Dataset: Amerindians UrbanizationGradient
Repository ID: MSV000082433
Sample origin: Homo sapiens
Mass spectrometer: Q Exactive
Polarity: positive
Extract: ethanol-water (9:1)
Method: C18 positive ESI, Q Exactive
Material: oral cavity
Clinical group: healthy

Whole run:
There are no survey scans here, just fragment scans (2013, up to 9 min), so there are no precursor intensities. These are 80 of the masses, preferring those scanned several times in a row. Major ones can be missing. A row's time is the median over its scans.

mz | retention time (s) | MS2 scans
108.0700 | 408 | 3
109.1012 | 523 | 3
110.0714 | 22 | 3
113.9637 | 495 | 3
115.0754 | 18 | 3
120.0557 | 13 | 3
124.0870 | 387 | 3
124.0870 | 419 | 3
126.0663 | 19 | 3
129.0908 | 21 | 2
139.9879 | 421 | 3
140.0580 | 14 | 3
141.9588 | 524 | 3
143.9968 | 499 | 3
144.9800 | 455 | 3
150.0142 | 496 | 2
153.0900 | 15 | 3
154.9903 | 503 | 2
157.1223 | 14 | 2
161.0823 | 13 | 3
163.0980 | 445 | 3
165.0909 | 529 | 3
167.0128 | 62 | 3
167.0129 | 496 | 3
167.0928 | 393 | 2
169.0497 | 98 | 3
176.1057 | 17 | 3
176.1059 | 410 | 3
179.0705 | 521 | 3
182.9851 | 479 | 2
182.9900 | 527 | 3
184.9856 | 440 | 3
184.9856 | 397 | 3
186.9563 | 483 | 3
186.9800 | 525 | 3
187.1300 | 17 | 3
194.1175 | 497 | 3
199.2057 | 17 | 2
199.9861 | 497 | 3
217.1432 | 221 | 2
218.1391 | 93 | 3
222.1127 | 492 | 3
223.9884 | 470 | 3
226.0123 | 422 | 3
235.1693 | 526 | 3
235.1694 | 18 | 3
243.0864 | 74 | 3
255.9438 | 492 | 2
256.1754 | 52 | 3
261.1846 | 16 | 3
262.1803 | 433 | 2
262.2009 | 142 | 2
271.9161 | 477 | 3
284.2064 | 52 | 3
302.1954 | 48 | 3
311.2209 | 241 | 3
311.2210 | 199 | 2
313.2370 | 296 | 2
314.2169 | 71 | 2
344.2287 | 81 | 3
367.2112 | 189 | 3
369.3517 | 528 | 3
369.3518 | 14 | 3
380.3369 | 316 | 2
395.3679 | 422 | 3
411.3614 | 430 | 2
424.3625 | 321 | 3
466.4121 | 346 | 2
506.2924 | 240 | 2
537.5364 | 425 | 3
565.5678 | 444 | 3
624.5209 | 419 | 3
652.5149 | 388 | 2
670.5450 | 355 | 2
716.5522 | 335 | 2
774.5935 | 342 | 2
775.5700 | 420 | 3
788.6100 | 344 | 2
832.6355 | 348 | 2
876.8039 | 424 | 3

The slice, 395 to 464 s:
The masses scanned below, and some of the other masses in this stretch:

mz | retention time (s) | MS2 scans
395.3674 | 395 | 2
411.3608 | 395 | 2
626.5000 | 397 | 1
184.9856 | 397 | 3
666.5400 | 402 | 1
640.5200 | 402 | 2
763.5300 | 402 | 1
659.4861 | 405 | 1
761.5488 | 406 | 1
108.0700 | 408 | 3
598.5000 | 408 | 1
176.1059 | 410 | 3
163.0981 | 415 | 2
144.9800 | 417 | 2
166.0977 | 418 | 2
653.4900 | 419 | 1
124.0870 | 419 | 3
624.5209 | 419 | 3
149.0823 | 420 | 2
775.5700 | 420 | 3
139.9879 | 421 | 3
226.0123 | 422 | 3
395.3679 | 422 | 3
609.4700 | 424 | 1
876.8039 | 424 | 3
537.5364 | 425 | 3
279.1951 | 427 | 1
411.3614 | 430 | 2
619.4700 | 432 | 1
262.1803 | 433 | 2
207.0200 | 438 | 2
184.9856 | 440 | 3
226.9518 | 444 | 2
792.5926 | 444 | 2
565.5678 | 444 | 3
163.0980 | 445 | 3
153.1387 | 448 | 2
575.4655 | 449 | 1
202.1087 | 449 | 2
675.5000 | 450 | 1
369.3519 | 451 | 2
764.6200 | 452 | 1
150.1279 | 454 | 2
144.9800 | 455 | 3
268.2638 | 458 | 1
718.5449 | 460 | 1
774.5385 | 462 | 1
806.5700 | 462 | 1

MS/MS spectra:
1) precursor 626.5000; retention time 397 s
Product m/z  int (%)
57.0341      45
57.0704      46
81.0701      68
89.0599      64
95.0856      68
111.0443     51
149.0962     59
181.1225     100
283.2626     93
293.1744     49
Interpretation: Ion C36H68NO7+, likely [M+NH4]+ of C36H64O7; structure open.
Peaks: 57.0341 = C3H5O+; 57.0704 = C4H9+; 81.0701 = C6H9+; 95.0856 = C7H11+; 111.0443 = C6H7O2+; 149.0962 = C10H13O+; 181.1225 = C11H17O2+; 283.2626 = C18H35O2+; 293.1744 = C17H25O4+
Possible structures for C36H64O7 [M+NH4]+ (probability): CCCCCCCCCCCC=CCCC(O)C(O)CCC(O)C1CCC(CCCCCC(O)CC2=CC(C)OC2=O)O1 (0.05); CCCCCCCCCCCCCCC1OCOC1CCC(O)C1CCC(CCCCCC(O)CC2=CC(C)OC2=O)O1 (0.04); CCCCCCCCCCCCCCC(O)C1CCC(C2CCC(CCCCCC(O)CC3=CC(C)OC3=O)O2)OCO1 (0.04); CCCCCCCCCCCCC1OCOC(CCCCC(O)CCCCCC(O)CC2=CC(C)OC2=O)C2CCC1O2 (0.03); something else (0.84)

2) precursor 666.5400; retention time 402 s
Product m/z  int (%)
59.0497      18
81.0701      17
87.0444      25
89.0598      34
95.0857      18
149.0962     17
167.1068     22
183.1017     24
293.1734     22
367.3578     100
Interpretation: Small ions: 149.0962 C10H13O+, 95.0857 C7H11+, 89.0598 C4H9O2+, 87.0444 C4H7O2+, 81.0701 C6H9+, 59.0497 C3H7O+. Commonly read as 89.0598 (polyethylene glycol unit), though other structures fit. Formula: undetermined. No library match.

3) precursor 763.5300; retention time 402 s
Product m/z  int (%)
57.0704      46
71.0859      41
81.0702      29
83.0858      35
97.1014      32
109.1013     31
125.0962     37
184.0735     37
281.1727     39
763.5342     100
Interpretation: Small ions: 125.0962 C8H13O+, 109.1013 C8H13+, 97.1014 C7H13+, 83.0858 C6H11+, 81.0702 C6H9+, 71.0859 C5H11+, 57.0704 C4H9+. Formula: undetermined. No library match.

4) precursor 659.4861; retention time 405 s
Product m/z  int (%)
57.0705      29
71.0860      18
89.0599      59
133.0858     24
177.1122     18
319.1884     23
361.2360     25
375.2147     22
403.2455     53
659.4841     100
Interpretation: Best ion formula, uncertain: C38H68NaO7+. Another ion of the same compound would help confirm this.
Peaks: 57.0705 = C4H9+; 71.0860 = C5H11+; 319.1884 = C17H28NaO4+; 361.2360 = C20H34NaO4+; 375.2147 = C20H32NaO5+; 403.2455 = C22H36NaO5+; 659.4841 = C38H68NaO7+ (precursor)

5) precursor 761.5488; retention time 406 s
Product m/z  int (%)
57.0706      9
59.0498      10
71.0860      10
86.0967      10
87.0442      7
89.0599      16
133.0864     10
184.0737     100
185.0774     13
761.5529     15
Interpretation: Small ions: 133.0864 C6H13O3+, 89.0599 C4H9O2+, 87.0442 C4H7O2+, 86.0967 C5H12N+, 71.0860 C5H11+, 59.0498 C3H7O+, 57.0706 C4H9+. Commonly read as 89.0599 (polyethylene glycol unit), though other structures fit. Formula: undetermined. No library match.

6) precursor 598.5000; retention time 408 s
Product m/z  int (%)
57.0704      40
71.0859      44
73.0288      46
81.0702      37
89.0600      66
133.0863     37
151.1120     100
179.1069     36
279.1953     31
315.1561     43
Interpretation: Small ions: 151.1120 C10H15O+, 133.0863 C6H13O3+, 89.0600 C4H9O2+, 81.0702 C6H9+, 73.0288 C3H5O2+, 71.0859 C5H11+, 57.0704 C4H9+. Commonly read as 133.0863 (polyethylene glycol unit), 89.0600 (polyethylene glycol unit), though other structures fit. Formula: undetermined. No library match.

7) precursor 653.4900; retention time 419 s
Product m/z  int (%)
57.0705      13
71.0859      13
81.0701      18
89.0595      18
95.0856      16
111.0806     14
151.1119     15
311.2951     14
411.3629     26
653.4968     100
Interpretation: Small ions: 151.1119 C10H15O+, 111.0806 C7H11O+, 95.0856 C7H11+, 89.0595 C4H9O2+, 81.0701 C6H9+, 71.0859 C5H11+, 57.0705 C4H9+. Commonly read as 89.0595 (polyethylene glycol unit), though other structures fit. Formula: undetermined. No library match.

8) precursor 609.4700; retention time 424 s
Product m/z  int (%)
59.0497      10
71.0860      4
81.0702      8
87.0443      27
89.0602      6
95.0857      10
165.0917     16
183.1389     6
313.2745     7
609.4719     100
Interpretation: Small ions: 165.0917 C10H13O2+, 95.0857 C7H11+, 89.0602 C4H9O2+, 87.0443 C4H7O2+, 81.0702 C6H9+, 71.0860 C5H11+, 59.0497 C3H7O+. Commonly read as 89.0602 (polyethylene glycol unit), though other structures fit. Ranked ion formulas (unconfirmed): C34H66NaO7+ 0.12. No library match.

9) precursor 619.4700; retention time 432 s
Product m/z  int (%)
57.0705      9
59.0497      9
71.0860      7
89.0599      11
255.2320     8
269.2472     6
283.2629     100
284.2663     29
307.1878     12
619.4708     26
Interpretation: Small ions: 89.0599 C4H9O2+, 71.0860 C5H11+, 59.0497 C3H7O+, 57.0705 C4H9+. Formula: undetermined. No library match.

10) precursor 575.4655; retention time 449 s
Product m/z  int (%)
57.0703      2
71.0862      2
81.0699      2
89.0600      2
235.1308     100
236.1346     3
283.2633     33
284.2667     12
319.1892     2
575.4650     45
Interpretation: Best ion formula, uncertain: C34H64NaO5+. Another ion of the same compound would help confirm this.
Peaks: 235.1308 = C12H20NaO3+; 283.2633 = C18H35O2+; 575.4650 = C34H64NaO5+ (precursor)

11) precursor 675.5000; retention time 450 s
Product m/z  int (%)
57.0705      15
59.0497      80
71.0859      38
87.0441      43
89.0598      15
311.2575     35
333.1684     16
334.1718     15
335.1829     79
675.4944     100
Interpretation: Small ions: 89.0598 C4H9O2+, 87.0441 C4H7O2+, 71.0859 C5H11+, 59.0497 C3H7O+, 57.0705 C4H9+. Commonly read as 89.0598 (polyethylene glycol unit), though other structures fit. Formula: undetermined. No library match.

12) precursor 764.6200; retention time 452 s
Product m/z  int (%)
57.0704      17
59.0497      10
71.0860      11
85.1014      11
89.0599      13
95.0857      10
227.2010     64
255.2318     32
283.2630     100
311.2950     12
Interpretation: Best ion formula, uncertain: C42H86NO10+.
Peaks: 57.0704 = C4H9+; 59.0497 = C3H7O+; 71.0860 = C5H11+; 85.1014 = C6H13+; 95.0857 = C7H11+; 227.2010 = C14H27O2+; 255.2318 = C16H31O2+; 283.2630 = C18H35O2+; 311.2950 = C20H39O2+
Possible structures for C42H82O10 [M+NH4]+ (probability): CCCCCCCCCCCCCCCC(=O)OCCOCCOCCOCCOCCOCCOCCOC(=O)CCCCCCCCCCC (0.44); CCCCCCCCCCCCCC(=O)OCCOCCOCCOCCOCCOCCOCCOC(=O)CCCCCCCCCCCCC (in silico) (0.03); something else (0.53)

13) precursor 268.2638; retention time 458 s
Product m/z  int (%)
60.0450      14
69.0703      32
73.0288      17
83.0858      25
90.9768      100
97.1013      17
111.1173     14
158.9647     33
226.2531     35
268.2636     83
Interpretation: Best ion formula, uncertain: C17H34NO+.
Peaks: 60.0450 = C2H6NO+; 69.0703 = C5H9+; 83.0858 = C6H11+; 97.1013 = C7H13+; 111.1173 = C8H15+; 226.2531 = C15H32N+; 268.2636 = C17H34NO+ (precursor)
Possible structures for C17H33NO [M+H]+ (probability): N-[(E)-pentadec-2-enyl]acetamide, CCCCCCCCCCCCC=CCNC(C)=O (0.37); something else (0.63)

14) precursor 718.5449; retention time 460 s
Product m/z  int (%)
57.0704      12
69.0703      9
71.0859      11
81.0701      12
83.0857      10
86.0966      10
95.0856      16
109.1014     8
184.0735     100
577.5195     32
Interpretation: Small ions: 109.1014 C8H13+, 95.0856 C7H11+, 86.0966 C5H12N+, 83.0857 C6H11+, 81.0701 C6H9+, 71.0859 C5H11+, 69.0703 C5H9+, 57.0704 C4H9+. Formula: undetermined. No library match.

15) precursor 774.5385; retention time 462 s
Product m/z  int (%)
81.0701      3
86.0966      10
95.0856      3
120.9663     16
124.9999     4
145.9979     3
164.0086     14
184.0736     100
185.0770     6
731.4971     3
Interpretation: Best ion formula, uncertain: C43H78NNaO7P+. This scan alone may not settle the call.
Peaks: 86.0966 = C5H12N+; 164.0086 = C2H8NNaO4P+

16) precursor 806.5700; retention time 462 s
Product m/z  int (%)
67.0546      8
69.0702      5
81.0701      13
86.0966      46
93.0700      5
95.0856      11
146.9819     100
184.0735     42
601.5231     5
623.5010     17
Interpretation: Ion C44H82NNaO8P+, likely [M+Na]+ of C44H82NO8P; structure open. Class: Glycerophospholipids.
Peaks: 67.0546 = C5H7+; 69.0702 = C5H9+; 81.0701 = C6H9+; 86.0966 = C5H12N+; 93.0700 = C7H9+; 95.0856 = C7H11+; 146.9819 = C2H5NaO4P+

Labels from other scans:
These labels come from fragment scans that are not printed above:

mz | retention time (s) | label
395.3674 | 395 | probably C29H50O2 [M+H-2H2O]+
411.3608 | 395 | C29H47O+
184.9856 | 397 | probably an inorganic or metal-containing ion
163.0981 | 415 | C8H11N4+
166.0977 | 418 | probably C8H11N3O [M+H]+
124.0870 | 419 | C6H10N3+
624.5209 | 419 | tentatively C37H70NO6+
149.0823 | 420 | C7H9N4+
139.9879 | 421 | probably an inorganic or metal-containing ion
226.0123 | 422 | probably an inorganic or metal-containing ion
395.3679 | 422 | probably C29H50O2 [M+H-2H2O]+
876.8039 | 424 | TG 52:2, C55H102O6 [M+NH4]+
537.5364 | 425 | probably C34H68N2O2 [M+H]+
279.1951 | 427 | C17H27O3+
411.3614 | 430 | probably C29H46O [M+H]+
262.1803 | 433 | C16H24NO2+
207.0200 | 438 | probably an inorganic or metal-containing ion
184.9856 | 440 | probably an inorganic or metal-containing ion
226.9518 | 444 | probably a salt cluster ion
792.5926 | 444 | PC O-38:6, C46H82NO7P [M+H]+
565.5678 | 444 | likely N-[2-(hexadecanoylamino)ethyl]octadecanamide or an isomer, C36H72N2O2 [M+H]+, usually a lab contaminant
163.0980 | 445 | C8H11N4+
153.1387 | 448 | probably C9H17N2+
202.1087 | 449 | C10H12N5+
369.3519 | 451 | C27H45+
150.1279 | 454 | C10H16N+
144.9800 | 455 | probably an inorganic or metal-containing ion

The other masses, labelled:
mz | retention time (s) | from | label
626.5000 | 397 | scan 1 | probably C36H64O7 [M+NH4]+
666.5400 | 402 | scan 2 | unlabelled
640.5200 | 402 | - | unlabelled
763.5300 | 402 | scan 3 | unlabelled
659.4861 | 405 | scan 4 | tentatively C38H68NaO7+
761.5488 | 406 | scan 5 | unlabelled
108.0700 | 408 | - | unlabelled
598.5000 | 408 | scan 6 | unlabelled
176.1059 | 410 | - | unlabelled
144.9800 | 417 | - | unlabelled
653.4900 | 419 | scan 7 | unlabelled
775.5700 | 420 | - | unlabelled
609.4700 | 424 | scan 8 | unlabelled
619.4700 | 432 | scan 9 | unlabelled
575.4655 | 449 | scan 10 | tentatively C34H64NaO5+
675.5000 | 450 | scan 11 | unlabelled
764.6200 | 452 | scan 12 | tentatively C42H86NO10+
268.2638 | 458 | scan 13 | tentatively C17H34NO+
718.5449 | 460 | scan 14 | unlabelled
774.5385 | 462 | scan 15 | tentatively C43H78NNaO7P+
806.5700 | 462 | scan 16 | probably C44H82NO8P [M+Na]+